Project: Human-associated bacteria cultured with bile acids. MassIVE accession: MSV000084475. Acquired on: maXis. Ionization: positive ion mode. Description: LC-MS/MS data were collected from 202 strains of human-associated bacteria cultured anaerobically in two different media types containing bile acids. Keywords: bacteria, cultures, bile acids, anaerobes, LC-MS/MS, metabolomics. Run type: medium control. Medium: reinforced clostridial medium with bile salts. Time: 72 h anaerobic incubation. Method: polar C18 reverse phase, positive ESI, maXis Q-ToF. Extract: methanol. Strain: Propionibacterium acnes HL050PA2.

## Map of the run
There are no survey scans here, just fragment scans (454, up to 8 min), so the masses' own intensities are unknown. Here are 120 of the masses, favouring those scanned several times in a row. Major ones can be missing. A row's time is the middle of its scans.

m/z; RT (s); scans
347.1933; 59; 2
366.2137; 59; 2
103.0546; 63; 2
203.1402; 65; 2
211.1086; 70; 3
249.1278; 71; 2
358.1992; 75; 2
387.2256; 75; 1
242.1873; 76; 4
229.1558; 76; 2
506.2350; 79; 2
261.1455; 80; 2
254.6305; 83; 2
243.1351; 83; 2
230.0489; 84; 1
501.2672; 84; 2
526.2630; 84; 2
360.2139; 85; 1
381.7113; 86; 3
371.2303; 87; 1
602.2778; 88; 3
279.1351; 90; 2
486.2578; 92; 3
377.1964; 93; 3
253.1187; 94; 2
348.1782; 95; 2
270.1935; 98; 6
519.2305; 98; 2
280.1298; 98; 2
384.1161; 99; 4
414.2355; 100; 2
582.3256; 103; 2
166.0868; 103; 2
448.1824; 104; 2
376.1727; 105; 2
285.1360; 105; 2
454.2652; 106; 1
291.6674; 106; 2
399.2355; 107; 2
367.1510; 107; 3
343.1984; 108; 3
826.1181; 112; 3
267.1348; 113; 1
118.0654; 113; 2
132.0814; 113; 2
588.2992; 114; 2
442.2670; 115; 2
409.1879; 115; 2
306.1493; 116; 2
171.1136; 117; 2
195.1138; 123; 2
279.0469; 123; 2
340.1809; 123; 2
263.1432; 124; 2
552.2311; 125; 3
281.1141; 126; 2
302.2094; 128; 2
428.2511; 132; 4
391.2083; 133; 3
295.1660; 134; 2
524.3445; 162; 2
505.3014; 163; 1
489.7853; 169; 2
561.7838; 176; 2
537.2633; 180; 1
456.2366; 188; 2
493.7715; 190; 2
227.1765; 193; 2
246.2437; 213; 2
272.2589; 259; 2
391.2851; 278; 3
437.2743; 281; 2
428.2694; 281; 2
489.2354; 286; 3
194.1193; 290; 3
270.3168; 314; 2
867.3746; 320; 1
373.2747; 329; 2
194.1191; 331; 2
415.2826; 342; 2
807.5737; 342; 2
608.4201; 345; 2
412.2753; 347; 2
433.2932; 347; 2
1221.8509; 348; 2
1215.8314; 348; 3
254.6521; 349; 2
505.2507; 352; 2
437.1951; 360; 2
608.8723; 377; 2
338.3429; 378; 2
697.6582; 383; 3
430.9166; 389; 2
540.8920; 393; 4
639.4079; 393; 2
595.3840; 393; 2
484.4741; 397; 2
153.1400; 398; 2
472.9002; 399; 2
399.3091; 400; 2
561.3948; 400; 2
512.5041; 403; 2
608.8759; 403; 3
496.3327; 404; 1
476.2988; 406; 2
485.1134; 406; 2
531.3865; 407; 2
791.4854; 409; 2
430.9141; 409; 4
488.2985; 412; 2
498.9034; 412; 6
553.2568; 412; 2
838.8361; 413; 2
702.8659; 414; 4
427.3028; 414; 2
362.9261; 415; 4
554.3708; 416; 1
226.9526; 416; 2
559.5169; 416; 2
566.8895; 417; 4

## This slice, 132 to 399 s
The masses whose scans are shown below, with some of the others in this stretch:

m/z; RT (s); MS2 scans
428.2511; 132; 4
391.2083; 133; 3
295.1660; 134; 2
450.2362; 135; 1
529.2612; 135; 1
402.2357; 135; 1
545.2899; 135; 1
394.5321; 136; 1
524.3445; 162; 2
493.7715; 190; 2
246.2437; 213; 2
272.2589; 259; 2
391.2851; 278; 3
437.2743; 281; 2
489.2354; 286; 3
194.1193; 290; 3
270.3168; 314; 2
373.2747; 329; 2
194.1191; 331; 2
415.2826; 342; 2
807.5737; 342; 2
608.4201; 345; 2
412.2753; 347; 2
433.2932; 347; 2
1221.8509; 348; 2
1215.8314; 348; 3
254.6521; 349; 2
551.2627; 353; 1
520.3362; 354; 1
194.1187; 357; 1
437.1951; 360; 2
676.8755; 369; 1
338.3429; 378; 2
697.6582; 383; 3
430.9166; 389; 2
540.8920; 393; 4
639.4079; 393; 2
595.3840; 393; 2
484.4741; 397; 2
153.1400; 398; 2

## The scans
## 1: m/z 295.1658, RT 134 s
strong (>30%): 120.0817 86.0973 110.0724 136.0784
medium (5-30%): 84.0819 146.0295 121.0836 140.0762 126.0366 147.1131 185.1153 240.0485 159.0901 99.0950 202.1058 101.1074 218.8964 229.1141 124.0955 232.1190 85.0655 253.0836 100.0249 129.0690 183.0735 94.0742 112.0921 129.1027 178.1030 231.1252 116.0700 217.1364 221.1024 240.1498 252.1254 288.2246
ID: Likely formula C15H22N2O4 ([M+H]+, ion C15H23N2O4+). (p = 0.78). Likely class: Carboxylic acids and derivatives.
Peak assignments:
  147.1131: C6H15N2O2+ (C9H8O2 lost)
  129.1027: C6H13N2O+ (C9H10O3 lost)
  129.0690: C10H9+ (C5H14N2O4 lost)
  120.0817: C8H10N+ (C7H13NO4 lost)
  116.0700: C5H10NO2+ (C10H13NO2 lost)
  101.1074: C5H13N2+ (C10H10O4 lost)
  86.0973: C5H12N+
  85.0655: C5H9O+

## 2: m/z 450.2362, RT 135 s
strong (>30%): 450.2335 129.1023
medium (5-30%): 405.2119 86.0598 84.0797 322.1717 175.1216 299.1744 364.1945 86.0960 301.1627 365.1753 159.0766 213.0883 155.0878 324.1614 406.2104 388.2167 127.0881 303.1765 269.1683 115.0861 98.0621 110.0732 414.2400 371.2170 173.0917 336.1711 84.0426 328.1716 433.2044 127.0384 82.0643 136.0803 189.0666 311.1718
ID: Small ions: 173.0917 C7H13N2O3+, 115.0861 C5H11N2O+, 86.0960 C5H12N+, 86.0598 C4H8NO+, 82.0643 C5H8N+. Often a marker: 86.0960 (leucine or isoleucine immonium); isomers are possible. No formula scored well. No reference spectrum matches.

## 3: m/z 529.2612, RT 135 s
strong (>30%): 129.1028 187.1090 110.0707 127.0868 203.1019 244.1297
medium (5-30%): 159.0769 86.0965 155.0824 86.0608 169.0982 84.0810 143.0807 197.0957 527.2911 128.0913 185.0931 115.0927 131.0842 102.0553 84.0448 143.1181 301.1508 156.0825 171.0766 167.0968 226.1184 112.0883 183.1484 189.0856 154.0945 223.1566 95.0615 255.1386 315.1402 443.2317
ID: Small ions: 143.1181 C7H15N2O+, 143.0807 C6H11N2O2+, 129.1028 C6H13N2O+, 127.0868 C6H11N2O+, 110.0707 C5H8N3+, 102.0553 C4H8NO2+, 86.0965 C5H12N+, 86.0608 C4H8NO+, 84.0810 C5H10N+, 84.0448 C4H6NO+. Often a marker: 110.0707 (histidine immonium), 86.0965 (leucine or isoleucine immonium), 84.0810 (lysine or pipecolate immonium); isomers are possible. No formula scored well. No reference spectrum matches.

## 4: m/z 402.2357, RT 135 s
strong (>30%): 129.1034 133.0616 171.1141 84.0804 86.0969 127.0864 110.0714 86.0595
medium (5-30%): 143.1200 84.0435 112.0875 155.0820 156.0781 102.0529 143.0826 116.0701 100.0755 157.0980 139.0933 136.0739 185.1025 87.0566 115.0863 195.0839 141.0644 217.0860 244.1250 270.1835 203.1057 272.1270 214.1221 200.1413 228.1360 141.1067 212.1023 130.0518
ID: Likely formula C17H31N5O6 ([M+H]+, ion C17H32N5O6+). (p = 0.75).
Peak assignments:
  244.1250: C5H18N5O6+ (C12H14 lost)
  217.0860: C13H13O3+
  214.1221: C14H16NO+
  212.1023: C9H14N3O3+ (C8H18N2O3 lost)
  203.1057: C13H15O2+
  185.1025: C7H13N4O2+
  157.0980: C7H13N2O2+
  155.0820: C7H11N2O2+
  133.0616: C4H9N2O3+
  127.0864: C6H11N2O+
  116.0701: C5H10NO2+
  115.0863: C5H11N2O+
  112.0875: C5H10N3+
  110.0714: C5H8N3+
  100.0755: C5H10NO+
  86.0969: C5H12N+
  86.0595: C4H8NO+
  84.0804: C5H10N+
  84.0435: C4H6NO+

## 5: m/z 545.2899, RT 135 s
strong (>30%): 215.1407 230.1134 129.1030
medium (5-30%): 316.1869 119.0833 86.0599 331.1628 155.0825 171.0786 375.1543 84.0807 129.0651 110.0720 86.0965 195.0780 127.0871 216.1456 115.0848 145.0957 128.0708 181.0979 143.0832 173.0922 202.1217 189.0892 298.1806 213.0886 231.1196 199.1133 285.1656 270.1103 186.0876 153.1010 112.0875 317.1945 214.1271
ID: Small ions: 129.1030 C6H13N2O+, 129.0651 C5H9N2O2+, 128.0708 C6H10NO2+, 127.0871 C6H11N2O+, 86.0965 C5H12N+, 86.0599 C4H8NO+, 84.0807 C5H10N+. Often a marker: 84.0807 (lysine or pipecolate immonium); isomers are possible. No formula scored well. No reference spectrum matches.

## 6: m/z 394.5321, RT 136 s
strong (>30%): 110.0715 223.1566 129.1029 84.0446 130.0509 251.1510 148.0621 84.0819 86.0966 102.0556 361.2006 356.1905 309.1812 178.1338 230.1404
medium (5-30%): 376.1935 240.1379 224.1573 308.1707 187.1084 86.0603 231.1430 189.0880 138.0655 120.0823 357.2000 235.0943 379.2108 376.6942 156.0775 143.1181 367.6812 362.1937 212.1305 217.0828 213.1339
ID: Small ions: 143.1181 C7H15N2O+, 138.0655 C6H8N3O+, 129.1029 C6H13N2O+, 102.0556 C4H8NO2+, 86.0966 C5H12N+, 86.0603 C4H8NO+, 84.0446 C4H6NO+. Often a marker: 86.0966 (leucine or isoleucine immonium), 84.0446 (glutamate or glutamine fragment); isomers are possible. No formula scored well. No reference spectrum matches.

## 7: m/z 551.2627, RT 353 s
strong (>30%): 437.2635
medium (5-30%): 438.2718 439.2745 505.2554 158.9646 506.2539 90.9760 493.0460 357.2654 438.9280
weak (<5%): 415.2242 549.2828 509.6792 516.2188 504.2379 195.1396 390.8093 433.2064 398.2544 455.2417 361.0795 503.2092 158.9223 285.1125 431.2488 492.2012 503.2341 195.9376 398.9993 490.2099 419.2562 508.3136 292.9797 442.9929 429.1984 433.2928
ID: Tentative composition C30H40NaO8+. This scan alone may not settle the call. (p = 0.67).
Peak assignments:
  505.2554: C29H38NaO6+ (CH2O2 lost)
  437.2635: C26H38NaO4+ (C4H2O4 lost)

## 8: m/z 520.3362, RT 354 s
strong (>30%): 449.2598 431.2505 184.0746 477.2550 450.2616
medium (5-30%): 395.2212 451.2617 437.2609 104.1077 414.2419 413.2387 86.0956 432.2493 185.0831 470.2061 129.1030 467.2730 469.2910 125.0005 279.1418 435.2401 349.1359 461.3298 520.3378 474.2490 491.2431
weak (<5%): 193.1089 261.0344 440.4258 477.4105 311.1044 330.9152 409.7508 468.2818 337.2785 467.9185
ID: Ion formula C26H51NO7P+; adduct and structure open. Much of the strong signal is not assigned to this ion.

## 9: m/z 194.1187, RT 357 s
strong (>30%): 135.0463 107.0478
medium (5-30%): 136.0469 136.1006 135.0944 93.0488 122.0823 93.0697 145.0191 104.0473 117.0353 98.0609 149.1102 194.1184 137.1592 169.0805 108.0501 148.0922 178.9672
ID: Ion formula C11H16NO2+; adduct and structure open. This scan alone may not settle the call. Much of the strong signal is not assigned to this ion.

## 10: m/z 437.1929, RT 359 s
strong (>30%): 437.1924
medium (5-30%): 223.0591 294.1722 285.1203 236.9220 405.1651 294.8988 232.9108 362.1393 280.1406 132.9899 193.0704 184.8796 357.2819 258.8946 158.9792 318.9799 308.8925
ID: Tentative composition C24H30NaO6+. This scan alone may not settle the call.

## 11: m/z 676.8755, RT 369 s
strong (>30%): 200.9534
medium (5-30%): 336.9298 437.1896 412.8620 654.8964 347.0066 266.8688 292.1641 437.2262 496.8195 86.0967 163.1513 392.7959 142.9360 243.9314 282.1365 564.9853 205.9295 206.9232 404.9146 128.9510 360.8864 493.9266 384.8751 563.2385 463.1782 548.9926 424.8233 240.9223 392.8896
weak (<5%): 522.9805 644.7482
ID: Likely inorganic or metal-containing ion. (p = 0.65)

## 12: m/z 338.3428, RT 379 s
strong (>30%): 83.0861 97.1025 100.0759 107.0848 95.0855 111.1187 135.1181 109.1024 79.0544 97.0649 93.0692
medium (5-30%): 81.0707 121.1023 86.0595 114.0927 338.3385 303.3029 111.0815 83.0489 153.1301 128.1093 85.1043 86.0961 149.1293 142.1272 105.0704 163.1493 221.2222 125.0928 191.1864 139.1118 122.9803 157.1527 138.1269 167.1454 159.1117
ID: Likely formula C22H43NO ([M+H]+, ion C22H44NO+). (p = 0.94). Likely class: Fatty Acyls.
Peak assignments:
  338.3385: C22H44NO+ precursor
  303.3029: C22H39+ (H2O + NH3 lost)
  139.1118: C9H15O+ (C13H29N lost)
  138.1269: C9H16N+
  107.0848: C8H11+
  105.0704: C8H9+
  100.0759: C5H10NO+
  97.0649: C6H9O+
  95.0855: C7H11+
  93.0692: C7H9+
  86.0961: C5H12N+
  86.0595: C4H8NO+
  83.0861: C6H11+
  83.0489: C5H7O+
  81.0707: C6H9+
  79.0544: C6H7+

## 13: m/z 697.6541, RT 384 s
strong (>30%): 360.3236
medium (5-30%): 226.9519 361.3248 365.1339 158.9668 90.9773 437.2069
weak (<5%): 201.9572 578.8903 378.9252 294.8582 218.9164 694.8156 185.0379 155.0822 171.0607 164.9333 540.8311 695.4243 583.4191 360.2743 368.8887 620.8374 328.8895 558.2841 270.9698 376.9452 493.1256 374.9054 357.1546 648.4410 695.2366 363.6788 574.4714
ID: Comes out with scan 12, and together they fit one molecule, C22H43NO, as [M+H]+ there and [2M+Na]+ here. So this ion is probably C44H86N2NaO2+.
Peak assignments:
  360.3236: C22H43NNaO+

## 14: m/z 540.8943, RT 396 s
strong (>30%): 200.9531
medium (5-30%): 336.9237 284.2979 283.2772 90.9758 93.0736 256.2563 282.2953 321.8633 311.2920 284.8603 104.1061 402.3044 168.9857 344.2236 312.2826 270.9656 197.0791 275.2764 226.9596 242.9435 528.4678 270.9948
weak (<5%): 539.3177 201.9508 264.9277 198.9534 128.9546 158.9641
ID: Likely inorganic or metal-containing ion. This scan alone may not settle the call. (p = 0.70)

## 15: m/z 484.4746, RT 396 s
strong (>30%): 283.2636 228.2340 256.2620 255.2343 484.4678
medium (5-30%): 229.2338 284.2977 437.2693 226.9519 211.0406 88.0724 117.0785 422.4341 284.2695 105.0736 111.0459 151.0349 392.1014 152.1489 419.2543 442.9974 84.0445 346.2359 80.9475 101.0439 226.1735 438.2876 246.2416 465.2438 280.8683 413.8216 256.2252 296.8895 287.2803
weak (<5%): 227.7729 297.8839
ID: Tentative composition C30H62NO3+. This scan alone may not settle the call.

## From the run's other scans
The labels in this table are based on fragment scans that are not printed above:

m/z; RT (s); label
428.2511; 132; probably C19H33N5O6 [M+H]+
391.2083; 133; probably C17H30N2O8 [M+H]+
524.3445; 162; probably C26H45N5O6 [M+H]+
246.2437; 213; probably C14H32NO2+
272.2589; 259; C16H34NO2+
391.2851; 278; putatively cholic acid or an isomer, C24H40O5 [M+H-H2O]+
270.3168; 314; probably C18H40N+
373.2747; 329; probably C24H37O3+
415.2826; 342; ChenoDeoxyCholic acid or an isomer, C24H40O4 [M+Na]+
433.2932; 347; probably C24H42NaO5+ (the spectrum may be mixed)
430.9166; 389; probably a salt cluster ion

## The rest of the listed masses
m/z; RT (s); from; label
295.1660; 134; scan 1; probably C15H22N2O4 [M+H]+
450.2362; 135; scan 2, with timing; probably [M+Na]+ of the molecule that gives 428.2511 (C19H33N5O6)
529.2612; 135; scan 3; unknown
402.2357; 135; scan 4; probably C17H31N5O6 [M+H]+
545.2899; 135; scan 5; unknown
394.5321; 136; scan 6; unknown
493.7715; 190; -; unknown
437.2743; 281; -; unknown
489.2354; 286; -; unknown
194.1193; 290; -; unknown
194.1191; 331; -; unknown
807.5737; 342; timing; probably [2M+Na]+ of the molecule that gives 415.2826 (ChenoDeoxyCholic acid or an isomer)
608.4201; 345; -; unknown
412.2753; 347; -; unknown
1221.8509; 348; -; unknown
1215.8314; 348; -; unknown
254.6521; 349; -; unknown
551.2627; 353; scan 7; tentatively C30H40NaO8+
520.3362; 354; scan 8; probably C26H51NO7P+ (the spectrum may be mixed)
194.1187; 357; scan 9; probably C11H16NO2+ (the spectrum may be mixed)
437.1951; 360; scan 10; tentatively C24H30NaO6+
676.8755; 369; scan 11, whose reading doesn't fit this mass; unknown
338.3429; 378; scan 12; probably C22H43NO [M+H]+
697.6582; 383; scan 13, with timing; probably [2M+Na]+ of the molecule that gives 338.3429 (C22H43NO)
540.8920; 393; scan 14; probably an inorganic or metal-containing ion
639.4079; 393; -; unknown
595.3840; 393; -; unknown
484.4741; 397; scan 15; tentatively C30H62NO3+
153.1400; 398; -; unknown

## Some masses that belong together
- At 132 s, 2 masses probably come from one molecule, C19H33N5O6: 428.2511 [M+H]+ and 450.2362 [M+Na]+.
- At 342 s, 2 masses probably come from one molecule, ChenoDeoxyCholic acid or an isomer (C24H40O4): 415.2826 [M+Na]+ and 807.5737 [2M+Na]+.
- At 378 s, 2 masses probably come from one molecule, C22H43NO: 338.3429 [M+H]+ and 697.6582 [2M+Na]+.